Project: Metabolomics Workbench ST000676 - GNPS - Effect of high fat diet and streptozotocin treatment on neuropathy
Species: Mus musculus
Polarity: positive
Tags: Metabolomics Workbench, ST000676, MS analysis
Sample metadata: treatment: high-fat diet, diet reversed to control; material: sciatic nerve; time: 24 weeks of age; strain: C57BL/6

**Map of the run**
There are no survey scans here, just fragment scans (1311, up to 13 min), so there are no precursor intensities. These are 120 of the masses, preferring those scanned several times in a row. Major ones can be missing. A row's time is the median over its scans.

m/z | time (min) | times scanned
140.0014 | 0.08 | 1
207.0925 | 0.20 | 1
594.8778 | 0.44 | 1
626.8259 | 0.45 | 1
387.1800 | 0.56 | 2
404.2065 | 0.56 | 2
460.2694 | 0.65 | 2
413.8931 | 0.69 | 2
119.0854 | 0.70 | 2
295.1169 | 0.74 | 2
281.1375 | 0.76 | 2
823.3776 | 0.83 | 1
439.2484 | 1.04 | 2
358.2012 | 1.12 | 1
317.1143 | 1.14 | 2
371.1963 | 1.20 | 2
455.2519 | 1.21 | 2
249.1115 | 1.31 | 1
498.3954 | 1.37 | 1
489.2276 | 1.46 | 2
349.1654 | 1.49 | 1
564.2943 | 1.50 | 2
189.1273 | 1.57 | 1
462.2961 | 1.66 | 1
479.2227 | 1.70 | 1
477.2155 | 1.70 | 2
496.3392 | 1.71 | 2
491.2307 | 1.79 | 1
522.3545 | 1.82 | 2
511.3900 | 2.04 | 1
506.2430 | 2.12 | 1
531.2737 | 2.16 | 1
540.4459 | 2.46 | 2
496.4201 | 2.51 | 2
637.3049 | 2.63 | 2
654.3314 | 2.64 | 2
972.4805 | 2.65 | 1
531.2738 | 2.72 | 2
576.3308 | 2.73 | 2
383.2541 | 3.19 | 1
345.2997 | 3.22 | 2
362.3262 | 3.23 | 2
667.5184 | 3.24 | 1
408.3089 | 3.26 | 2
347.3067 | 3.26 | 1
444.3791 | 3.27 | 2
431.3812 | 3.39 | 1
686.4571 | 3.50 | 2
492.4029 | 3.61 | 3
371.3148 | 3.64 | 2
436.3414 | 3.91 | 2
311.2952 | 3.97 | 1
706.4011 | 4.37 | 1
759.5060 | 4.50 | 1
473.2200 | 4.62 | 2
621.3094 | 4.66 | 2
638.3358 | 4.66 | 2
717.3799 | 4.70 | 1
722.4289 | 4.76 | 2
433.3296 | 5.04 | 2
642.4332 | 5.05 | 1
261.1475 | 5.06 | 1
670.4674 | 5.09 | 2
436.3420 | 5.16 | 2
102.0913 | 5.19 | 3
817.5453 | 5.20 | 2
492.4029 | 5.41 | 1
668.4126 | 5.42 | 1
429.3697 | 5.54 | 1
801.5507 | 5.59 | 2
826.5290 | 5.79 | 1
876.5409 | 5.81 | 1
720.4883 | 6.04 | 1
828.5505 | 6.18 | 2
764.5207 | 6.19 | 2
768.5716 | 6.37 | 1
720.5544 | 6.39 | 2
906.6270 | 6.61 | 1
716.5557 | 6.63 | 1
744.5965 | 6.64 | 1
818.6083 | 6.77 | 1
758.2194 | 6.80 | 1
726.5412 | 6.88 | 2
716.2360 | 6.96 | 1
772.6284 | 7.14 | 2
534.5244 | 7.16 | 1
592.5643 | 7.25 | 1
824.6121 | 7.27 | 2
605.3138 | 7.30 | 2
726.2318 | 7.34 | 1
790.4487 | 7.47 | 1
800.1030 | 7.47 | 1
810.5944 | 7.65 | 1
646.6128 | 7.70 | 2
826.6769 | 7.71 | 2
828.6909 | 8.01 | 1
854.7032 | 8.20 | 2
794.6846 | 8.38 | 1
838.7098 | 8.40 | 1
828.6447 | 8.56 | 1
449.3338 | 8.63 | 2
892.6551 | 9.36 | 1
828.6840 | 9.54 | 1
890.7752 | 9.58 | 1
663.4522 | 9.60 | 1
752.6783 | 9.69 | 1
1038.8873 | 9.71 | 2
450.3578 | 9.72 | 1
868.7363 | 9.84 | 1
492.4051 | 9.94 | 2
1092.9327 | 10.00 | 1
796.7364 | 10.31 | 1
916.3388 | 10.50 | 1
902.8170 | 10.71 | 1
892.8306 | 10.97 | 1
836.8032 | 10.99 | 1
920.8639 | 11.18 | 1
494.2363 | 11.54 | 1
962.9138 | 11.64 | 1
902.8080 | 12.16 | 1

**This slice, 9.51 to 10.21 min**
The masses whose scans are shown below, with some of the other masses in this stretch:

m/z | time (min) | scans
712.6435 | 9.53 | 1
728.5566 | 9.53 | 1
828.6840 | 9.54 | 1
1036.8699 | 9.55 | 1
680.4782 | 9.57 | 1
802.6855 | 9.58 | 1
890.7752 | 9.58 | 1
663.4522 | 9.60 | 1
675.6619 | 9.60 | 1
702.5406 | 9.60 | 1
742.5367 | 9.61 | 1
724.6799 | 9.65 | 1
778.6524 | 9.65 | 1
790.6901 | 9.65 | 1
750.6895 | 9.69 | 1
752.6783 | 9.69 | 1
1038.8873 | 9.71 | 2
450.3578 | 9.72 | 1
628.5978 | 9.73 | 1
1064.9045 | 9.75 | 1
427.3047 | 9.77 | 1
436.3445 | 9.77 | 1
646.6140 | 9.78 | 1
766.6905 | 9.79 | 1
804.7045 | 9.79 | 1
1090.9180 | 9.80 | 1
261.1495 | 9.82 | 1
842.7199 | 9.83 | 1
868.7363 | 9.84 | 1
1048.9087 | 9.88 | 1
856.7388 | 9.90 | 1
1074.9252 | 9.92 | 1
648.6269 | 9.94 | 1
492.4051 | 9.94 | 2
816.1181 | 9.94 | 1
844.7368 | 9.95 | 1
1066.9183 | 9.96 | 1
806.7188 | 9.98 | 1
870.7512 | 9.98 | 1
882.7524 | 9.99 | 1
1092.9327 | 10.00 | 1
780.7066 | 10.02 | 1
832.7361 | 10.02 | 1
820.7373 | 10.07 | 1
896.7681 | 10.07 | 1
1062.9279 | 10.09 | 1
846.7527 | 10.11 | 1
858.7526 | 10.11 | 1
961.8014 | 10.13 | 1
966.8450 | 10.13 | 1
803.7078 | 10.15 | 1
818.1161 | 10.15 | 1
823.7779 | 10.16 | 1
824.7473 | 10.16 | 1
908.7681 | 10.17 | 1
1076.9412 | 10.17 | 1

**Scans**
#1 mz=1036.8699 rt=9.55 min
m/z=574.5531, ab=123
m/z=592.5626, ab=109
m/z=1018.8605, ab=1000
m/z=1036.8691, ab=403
Likely formula C62H117NO10 ([M+H]+, ion C62H118NO10+).
Peaks: 574.5531 = C38H72NO2+; 592.5626 = C38H74NO3+; 1018.8605 = C62H116NO9+; 1036.8691 = precursor

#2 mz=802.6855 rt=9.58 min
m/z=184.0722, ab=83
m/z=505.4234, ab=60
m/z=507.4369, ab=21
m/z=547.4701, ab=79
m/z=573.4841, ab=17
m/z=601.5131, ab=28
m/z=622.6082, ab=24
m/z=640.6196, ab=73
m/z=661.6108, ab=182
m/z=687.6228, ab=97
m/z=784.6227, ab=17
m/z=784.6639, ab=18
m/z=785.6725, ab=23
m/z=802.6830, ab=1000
Lipid: TG 47:4 (C50H88O6, [M+NH4]+).
Peaks: 505.4234 = C32H57O4+; 547.4701 = C35H63O4+; 573.4841 = C37H65O4+; 622.6082 = C44H78O+•; 661.6108 = C43H81O4+; 802.6830 = precursor

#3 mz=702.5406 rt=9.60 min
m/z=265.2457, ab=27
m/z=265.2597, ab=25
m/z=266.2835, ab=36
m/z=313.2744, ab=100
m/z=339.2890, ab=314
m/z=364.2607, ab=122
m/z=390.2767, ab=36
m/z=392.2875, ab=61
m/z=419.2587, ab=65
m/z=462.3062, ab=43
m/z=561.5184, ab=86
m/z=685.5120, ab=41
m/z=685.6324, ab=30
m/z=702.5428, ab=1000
Likely formula C39H76NO7P ([M+H]+, ion C39H77NO7P+).
Peaks: 266.2835 = C18H36N+; 313.2744 = C19H37O3+; 339.2890 = C21H39O3+; 364.2607 = C18H39NO4P+; 390.2767 = C20H41NO4P+; 702.5428 = precursor

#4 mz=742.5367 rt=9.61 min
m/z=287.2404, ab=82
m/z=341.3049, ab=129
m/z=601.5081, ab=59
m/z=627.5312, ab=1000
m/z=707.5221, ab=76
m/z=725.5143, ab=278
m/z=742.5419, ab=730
Ion formula C41H77NO8P+; adduct and structure open. Likely class: Glycerophospholipids.
Peaks: 341.3049 = C21H41O3+; 725.5143 = C41H74O8P+; 742.5419 = precursor

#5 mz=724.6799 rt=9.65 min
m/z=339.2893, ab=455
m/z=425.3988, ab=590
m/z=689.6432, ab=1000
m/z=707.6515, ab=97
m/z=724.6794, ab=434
Likely formula C45H86O5 ([M+NH4]+, ion C45H90NO5+). Likely class: Glycerolipids.
Peaks: 339.2893 = C21H39O3+; 425.3988 = C27H53O3+; 689.6432 = C45H85O4+; 707.6515 = C45H87O5+; 724.6794 = precursor

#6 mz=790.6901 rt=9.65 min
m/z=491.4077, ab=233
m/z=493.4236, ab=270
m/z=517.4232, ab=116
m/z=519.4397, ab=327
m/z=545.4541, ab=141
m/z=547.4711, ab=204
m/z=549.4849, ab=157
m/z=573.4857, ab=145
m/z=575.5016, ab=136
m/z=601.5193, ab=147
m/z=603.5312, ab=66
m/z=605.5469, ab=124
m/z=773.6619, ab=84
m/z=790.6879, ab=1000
Level 3: TG 46:3 | C49H88O6 | [M+NH4]+.
Peaks: 491.4077 = C31H55O4+; 493.4236 = C31H57O4+; 517.4232 = C33H57O4+; 519.4397 = C33H59O4+; 545.4541 = C35H61O4+; 547.4711 = C35H63O4+; 549.4849 = C35H65O4+; 573.4857 = C37H65O4+; 575.5016 = C37H67O4+; 601.5193 = C39H69O4+; 603.5312 = C39H71O4+; 605.5469 = C39H73O4+; 773.6619 = C49H89O6+; 790.6879 = precursor

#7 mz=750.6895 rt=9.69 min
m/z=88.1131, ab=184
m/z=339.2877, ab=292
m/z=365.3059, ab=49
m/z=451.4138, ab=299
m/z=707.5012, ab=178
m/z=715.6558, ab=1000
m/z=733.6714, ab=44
Likely formula C47H88O5 ([M+NH4]+, ion C47H92NO5+). Likely class: Glycerolipids.
Peaks: 339.2877 = C21H39O3+; 365.3059 = C23H41O3+; 451.4138 = C29H55O3+; 715.6558 = C47H87O4+; 733.6714 = C47H89O5+

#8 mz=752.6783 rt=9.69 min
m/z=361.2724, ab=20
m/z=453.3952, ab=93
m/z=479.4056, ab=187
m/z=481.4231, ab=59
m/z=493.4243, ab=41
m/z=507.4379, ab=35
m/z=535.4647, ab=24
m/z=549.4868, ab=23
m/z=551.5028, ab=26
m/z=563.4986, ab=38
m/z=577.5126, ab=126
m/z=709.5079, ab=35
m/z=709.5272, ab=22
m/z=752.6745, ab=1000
triacylglycerol; TG 43:1; C46H86O6; [M+NH4]+.
Peaks: 361.2724 = C23H37O3+; 453.3952 = C28H53O4+; 481.4231 = C30H57O4+; 493.4243 = C31H57O4+; 507.4379 = C32H59O4+; 549.4868 = C35H65O4+; 551.5028 = C35H67O4+; 752.6745 = precursor

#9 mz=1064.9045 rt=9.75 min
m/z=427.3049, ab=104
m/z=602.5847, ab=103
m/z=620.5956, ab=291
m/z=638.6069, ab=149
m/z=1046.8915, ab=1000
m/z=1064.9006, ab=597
Likely formula C64H121NO10 ([M+H]+, ion C64H122NO10+). Likely class: Sphingolipids.
Candidates for C64H121NO10 [M+H]+, with the chance of each: CCCCCCC=CCCCCCCCCCC(=O)OC1C(OCC(NC(=O)C(O)CCCCCCCCCCCCCCCCCCCC)C(O)C=CCCCCCCCCCCCCC)OC(CO)C(O)C1O: 0.29; something else: 0.71
Peaks: 427.3049 = C24H43O6+; 602.5847 = C40H76NO2+; 620.5956 = C40H78NO3+; 638.6069 = C40H80NO4+; 1046.8915 = C64H120NO9+; 1064.9006 = precursor

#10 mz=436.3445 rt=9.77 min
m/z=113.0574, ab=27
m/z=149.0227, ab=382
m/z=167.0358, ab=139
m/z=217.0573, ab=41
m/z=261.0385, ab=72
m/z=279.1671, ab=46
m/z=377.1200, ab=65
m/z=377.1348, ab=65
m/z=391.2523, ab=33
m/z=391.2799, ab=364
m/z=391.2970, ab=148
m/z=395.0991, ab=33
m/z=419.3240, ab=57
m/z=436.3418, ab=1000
Likely formula C26H42O4 ([M+NH4]+, ion C26H46NO4+).

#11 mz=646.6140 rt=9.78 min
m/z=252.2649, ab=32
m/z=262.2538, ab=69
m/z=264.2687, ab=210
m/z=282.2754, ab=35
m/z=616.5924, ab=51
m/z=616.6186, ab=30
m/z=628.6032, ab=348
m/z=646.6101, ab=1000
Likely formula C42H79NO3 ([M+H]+, ion C42H80NO3+). Likely class: Sphingolipids.
Peaks: 262.2538 = C18H32N+; 264.2687 = C18H34N+; 628.6032 = C42H78NO2+; 646.6101 = precursor

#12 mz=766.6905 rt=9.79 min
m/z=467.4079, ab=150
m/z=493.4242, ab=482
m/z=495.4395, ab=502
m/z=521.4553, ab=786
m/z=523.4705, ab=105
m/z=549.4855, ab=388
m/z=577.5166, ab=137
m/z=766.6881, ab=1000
triacylglycerol; TG 44:1; C47H88O6; [M+NH4]+.
Peaks: 467.4079 = C29H55O4+; 493.4242 = C31H57O4+; 495.4395 = C31H59O4+; 521.4553 = C33H61O4+; 523.4705 = C33H63O4+; 549.4855 = C35H65O4+; 577.5166 = C37H69O4+; 766.6881 = precursor

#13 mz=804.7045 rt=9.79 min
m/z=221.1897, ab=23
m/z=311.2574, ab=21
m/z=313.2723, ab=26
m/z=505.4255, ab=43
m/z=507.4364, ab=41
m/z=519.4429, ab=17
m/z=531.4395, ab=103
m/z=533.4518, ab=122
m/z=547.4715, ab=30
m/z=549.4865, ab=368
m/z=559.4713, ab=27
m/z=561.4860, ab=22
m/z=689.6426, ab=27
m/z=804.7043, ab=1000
[M+NH4]+ of TG 47:3, C50H90O6 (rule-based lipid annotation).
Peaks: 221.1897 = C15H25O+; 311.2574 = C19H35O3+; 313.2723 = C19H37O3+; 505.4255 = C32H57O4+; 519.4429 = C33H59O4+; 531.4395 = C34H59O4+; 547.4715 = C35H63O4+; 549.4865 = C35H65O4+; 559.4713 = C36H63O4+; 561.4860 = C36H65O4+; 689.6426 = C45H85O4+; 804.7043 = precursor

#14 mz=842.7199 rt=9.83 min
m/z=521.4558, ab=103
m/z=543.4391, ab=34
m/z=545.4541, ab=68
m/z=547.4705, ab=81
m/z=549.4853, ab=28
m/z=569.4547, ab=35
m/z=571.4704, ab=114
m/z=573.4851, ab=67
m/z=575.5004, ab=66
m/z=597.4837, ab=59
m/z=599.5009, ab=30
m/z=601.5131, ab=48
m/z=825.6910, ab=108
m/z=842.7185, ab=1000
[M+NH4]+ of TG 50:5, C53H92O6 (rule-based lipid annotation).
Peaks: 521.4558 = C33H61O4+; 543.4391 = C35H59O4+; 545.4541 = C35H61O4+; 547.4705 = C35H63O4+; 549.4853 = C35H65O4+; 569.4547 = C37H61O4+; 571.4704 = C37H63O4+; 573.4851 = C37H65O4+; 575.5004 = C37H67O4+; 599.5009 = C39H67O4+; 842.7185 = precursor

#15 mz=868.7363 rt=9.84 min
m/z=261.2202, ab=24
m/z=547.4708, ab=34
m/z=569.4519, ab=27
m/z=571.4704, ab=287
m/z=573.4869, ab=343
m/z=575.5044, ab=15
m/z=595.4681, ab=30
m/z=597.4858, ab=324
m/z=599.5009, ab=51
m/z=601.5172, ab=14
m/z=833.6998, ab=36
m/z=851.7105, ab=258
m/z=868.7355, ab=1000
Lipid: TG 52:6 (C55H94O6, [M+NH4]+).
Peaks: 261.2202 = C18H29O+; 547.4708 = C35H63O4+; 571.4704 = C37H63O4+; 573.4869 = C37H65O4+; 575.5044 = C37H67O4+; 597.4858 = C39H65O4+; 599.5009 = C39H67O4+; 601.5172 = C39H69O4+; 833.6998 = C55H93O5+; 851.7105 = C55H95O6+; 868.7355 = precursor

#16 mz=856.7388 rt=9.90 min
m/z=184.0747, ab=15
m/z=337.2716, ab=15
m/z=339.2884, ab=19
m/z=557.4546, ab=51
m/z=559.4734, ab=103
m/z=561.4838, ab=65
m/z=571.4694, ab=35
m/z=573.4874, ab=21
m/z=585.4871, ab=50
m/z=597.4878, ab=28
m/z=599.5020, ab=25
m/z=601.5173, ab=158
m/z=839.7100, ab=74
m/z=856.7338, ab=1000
Lipid: TG 51:5 (C54H94O6, [M+NH4]+).
Peaks: 337.2716 = C21H37O3+; 339.2884 = C21H39O3+; 557.4546 = C36H61O4+; 559.4734 = C36H63O4+; 571.4694 = C37H63O4+; 573.4874 = C37H65O4+; 585.4871 = C38H65O4+; 597.4878 = C39H65O4+; 599.5020 = C39H67O4+; 601.5173 = C39H69O4+; 839.7100 = C54H95O6+; 856.7338 = precursor

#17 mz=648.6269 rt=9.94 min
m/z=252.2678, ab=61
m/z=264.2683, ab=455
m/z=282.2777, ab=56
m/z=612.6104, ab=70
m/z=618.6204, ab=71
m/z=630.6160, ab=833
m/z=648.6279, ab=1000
Level 3: Cer 18:1;O2/24:1 | C42H81NO3 | [M+H]+.
Peaks: 252.2678 = C17H34N+; 264.2683 = C18H34N+; 282.2777 = C18H36NO+; 612.6104 = C42H78NO+; 618.6204 = C41H80NO2+; 630.6160 = C42H80NO2+; 648.6279 = precursor

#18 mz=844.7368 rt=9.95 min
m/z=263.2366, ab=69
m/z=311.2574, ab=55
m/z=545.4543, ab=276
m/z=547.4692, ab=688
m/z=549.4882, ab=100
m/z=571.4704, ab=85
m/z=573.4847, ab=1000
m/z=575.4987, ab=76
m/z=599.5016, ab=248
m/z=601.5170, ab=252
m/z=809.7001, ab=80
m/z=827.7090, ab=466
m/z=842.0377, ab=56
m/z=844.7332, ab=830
triacylglycerol; TG 50:4; C53H94O6; [M+NH4]+.
Peaks: 263.2366 = C18H31O+; 311.2574 = C19H35O3+; 545.4543 = C35H61O4+; 547.4692 = C35H63O4+; 549.4882 = C35H65O4+; 571.4704 = C37H63O4+; 573.4847 = C37H65O4+; 599.5016 = C39H67O4+; 601.5170 = C39H69O4+; 809.7001 = C53H93O5+; 827.7090 = C53H95O6+; 844.7332 = precursor

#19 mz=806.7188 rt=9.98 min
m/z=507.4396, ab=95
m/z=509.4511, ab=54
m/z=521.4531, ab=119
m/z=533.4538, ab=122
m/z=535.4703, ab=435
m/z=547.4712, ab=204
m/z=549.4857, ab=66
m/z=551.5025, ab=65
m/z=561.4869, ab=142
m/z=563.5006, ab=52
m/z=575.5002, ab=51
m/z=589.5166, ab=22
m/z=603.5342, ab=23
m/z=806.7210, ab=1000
Lipid: TG 47:2 (C50H92O6, [M+NH4]+).
Peaks: 507.4396 = C32H59O4+; 521.4531 = C33H61O4+; 533.4538 = C34H61O4+; 535.4703 = C34H63O4+; 547.4712 = C35H63O4+; 549.4857 = C35H65O4+; 551.5025 = C35H67O4+; 561.4869 = C36H65O4+; 563.5006 = C36H67O4+; 575.5002 = C37H67O4+; 589.5166 = C38H69O4+; 603.5342 = C39H71O4+; 806.7210 = precursor

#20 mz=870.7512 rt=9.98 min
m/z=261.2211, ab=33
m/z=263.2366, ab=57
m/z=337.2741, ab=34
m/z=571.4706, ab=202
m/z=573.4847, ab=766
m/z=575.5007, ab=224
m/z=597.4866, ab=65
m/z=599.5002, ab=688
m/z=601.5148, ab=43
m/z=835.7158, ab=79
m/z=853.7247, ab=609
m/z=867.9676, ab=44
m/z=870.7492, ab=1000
Level 3: TG 52:5 | C55H96O6 | [M+NH4]+.
Peaks: 261.2211 = C18H29O+; 263.2366 = C18H31O+; 337.2741 = C21H37O3+; 571.4706 = C37H63O4+; 573.4847 = C37H65O4+; 575.5007 = C37H67O4+; 597.4866 = C39H65O4+; 599.5002 = C39H67O4+; 835.7158 = C55H95O5+; 853.7247 = C55H97O6+; 870.7492 = precursor

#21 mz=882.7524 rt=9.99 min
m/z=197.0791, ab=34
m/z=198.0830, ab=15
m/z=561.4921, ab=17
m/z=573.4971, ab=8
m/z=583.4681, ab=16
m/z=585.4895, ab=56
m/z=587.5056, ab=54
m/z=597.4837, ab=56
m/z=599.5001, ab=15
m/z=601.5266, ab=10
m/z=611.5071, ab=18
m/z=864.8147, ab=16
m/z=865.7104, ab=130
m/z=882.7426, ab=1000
Precursor ion composition C56H100NO6+; no structure assigned.
Peaks: 561.4921 = C39H63NO+•; 585.4895 = C38H65O4+; 587.5056 = C38H67O4+; 599.5001 = C39H67O4+; 611.5071 = C40H67O4+

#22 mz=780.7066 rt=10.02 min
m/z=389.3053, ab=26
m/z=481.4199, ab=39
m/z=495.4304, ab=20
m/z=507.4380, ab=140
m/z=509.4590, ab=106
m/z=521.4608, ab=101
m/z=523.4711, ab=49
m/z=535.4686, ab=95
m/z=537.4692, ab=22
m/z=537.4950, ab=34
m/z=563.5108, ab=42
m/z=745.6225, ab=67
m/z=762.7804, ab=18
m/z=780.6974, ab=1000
[M+NH4]+ of TG 45:1, C48H90O6 (rule-based lipid annotation). Sum composition; the individual chains are not resolved.
Peaks: 389.3053 = C25H41O3+; 507.4380 = C32H59O4+; 509.4590 = C32H61O4+; 523.4711 = C33H63O4+; 535.4686 = C34H63O4+

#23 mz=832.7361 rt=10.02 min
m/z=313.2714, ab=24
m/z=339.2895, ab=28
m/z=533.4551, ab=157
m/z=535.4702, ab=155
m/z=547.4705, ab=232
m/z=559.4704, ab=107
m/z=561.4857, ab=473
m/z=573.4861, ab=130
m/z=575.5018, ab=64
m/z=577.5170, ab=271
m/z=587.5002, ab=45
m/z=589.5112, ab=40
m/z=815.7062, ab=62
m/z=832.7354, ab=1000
Level 3: TG 49:3 | C52H94O6 | [M+NH4]+.
Peaks: 339.2895 = C21H39O3+; 533.4551 = C34H61O4+; 535.4702 = C34H63O4+; 547.4705 = C35H63O4+; 559.4704 = C36H63O4+; 561.4857 = C36H65O4+; 573.4861 = C37H65O4+; 575.5018 = C37H67O4+; 577.5170 = C37H69O4+; 587.5002 = C38H67O4+; 832.7354 = precursor

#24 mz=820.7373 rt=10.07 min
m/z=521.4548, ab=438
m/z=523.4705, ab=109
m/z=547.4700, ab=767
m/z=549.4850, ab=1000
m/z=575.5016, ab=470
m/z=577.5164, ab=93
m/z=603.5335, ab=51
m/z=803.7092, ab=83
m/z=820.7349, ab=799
triacylglycerol; TG 48:2; C51H94O6; [M+NH4]+. Sum composition; the individual chains are not resolved.
Peaks: 521.4548 = C33H61O4+; 523.4705 = C33H63O4+; 547.4700 = C35H63O4+; 549.4850 = C35H65O4+; 575.5016 = C37H67O4+; 577.5164 = C37H69O4+; 603.5335 = C39H71O4+; 803.7092 = C51H95O6+; 820.7349 = precursor

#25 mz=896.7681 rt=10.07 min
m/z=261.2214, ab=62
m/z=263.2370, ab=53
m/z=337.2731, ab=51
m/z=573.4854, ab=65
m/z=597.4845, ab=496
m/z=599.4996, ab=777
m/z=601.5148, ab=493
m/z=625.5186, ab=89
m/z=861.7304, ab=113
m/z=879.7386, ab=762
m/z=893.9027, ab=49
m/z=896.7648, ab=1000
[M+NH4]+ of TG 54:6, C57H98O6 (rule-based lipid annotation).
Peaks: 261.2214 = C18H29O+; 263.2370 = C18H31O+; 337.2731 = C21H37O3+; 573.4854 = C37H65O4+; 597.4845 = C39H65O4+; 599.4996 = C39H67O4+; 625.5186 = C41H69O4+; 861.7304 = C57H97O5+; 879.7386 = C57H99O6+; 896.7648 = precursor

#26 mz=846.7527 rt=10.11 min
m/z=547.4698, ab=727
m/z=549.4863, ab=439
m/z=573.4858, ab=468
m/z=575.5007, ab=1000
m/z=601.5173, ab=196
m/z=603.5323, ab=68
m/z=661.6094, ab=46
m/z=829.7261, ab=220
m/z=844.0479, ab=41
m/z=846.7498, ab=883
triacylglycerol; TG 50:3; C53H96O6; [M+NH4]+. Only the total of carbons and double bonds is known.
Peaks: 547.4698 = C35H63O4+; 549.4863 = C35H65O4+; 573.4858 = C37H65O4+; 575.5007 = C37H67O4+; 601.5173 = C39H69O4+; 603.5323 = C39H71O4+; 661.6094 = C43H81O4+; 829.7261 = C53H97O6+; 846.7498 = precursor

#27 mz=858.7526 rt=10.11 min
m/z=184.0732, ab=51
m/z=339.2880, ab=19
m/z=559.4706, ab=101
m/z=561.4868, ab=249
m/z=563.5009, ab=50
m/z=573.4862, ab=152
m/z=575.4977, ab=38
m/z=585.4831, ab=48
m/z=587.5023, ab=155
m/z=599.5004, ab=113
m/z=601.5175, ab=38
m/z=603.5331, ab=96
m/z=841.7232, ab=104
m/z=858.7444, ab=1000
[M+NH4]+ of TG 51:4, C54H96O6 (rule-based lipid annotation).
Peaks: 339.2880 = C21H39O3+; 559.4706 = C36H63O4+; 561.4868 = C36H65O4+; 563.5009 = C36H67O4+; 573.4862 = C37H65O4+; 587.5023 = C38H67O4+; 599.5004 = C39H67O4+; 601.5175 = C39H69O4+; 603.5331 = C39H71O4+; 841.7232 = C54H97O6+; 858.7444 = precursor

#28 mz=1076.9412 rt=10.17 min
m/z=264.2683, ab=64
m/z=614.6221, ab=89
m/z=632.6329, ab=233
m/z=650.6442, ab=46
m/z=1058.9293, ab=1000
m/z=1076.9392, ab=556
[M+H]+ of HexCer 60:3;O3, C66H125NO9.
Peaks: 264.2683 = C18H34N+; 614.6221 = C42H80NO+; 632.6329 = C42H82NO2+; 650.6442 = C42H84NO3+; 1058.9293 = C66H124NO8+; 1076.9392 = precursor

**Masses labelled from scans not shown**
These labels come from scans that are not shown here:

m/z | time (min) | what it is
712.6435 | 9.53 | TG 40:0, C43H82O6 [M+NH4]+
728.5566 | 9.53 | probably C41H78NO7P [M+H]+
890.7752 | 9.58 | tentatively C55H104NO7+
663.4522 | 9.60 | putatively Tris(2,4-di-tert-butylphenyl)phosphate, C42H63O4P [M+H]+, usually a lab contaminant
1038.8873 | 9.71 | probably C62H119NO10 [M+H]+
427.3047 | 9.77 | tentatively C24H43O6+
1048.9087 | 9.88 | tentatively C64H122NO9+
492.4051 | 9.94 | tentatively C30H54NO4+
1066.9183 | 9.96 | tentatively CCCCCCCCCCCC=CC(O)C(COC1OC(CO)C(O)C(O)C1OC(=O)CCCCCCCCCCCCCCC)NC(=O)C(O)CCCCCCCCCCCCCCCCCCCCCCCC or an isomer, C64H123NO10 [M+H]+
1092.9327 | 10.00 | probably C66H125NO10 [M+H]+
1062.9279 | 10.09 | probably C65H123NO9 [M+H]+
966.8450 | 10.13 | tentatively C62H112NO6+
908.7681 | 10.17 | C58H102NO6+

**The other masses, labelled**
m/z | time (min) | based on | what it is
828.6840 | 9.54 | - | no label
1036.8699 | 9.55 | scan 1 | probably C62H117NO10 [M+H]+
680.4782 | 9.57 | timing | probably [M+NH4]+ of the molecule that gives 663.4522 (putatively Tris(2,4-di-tert-butylphenyl)phosphate), usually a lab contaminant
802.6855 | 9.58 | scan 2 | TG 47:4, C50H88O6 [M+NH4]+
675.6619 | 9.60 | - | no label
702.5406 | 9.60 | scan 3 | probably C39H76NO7P [M+H]+
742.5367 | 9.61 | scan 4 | C41H77NO8P+
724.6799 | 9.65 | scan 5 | probably C45H86O5 [M+NH4]+
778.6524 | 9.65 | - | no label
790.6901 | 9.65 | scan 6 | TG 46:3, C49H88O6 [M+NH4]+
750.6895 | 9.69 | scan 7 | probably C47H88O5 [M+NH4]+
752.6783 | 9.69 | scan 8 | TG 43:1, C46H86O6 [M+NH4]+
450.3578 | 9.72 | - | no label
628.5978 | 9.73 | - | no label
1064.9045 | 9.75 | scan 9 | probably C64H121NO10 [M+H]+
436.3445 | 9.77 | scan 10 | probably C26H42O4 [M+NH4]+
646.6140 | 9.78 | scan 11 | probably C42H79NO3 [M+H]+
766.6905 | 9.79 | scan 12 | TG 44:1, C47H88O6 [M+NH4]+
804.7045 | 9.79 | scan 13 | TG 47:3, C50H90O6 [M+NH4]+
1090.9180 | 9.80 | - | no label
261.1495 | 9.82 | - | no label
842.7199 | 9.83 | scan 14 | TG 50:5, C53H92O6 [M+NH4]+
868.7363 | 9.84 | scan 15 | TG 52:6, C55H94O6 [M+NH4]+
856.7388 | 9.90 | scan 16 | TG 51:5, C54H94O6 [M+NH4]+
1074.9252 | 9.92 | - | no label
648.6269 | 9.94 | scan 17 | Cer 18:1;O2/24:1, C42H81NO3 [M+H]+
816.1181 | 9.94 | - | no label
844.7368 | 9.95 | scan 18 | TG 50:4, C53H94O6 [M+NH4]+
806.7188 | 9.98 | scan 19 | TG 47:2, C50H92O6 [M+NH4]+
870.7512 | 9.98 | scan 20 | TG 52:5, C55H96O6 [M+NH4]+
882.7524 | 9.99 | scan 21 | C56H100NO6+
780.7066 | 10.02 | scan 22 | TG 45:1, C48H90O6 [M+NH4]+
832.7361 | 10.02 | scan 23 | TG 49:3, C52H94O6 [M+NH4]+
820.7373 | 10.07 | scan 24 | TG 48:2, C51H94O6 [M+NH4]+
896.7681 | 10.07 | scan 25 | TG 54:6, C57H98O6 [M+NH4]+
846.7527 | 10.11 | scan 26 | TG 50:3, C53H96O6 [M+NH4]+
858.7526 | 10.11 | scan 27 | TG 51:4, C54H96O6 [M+NH4]+
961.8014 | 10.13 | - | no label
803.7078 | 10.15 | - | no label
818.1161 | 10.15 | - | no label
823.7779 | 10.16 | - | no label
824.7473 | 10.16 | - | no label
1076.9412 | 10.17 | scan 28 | HexCer 60:3;O3, C66H125NO9 [M+H]+

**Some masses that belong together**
- At 9.60 min, 2 masses probably come from one molecule, putatively Tris(2,4-di-tert-butylphenyl)phosphate (C42H63O4P), usually a lab contaminant: 663.4522 [M+H]+ and 680.4782 [M+NH4]+.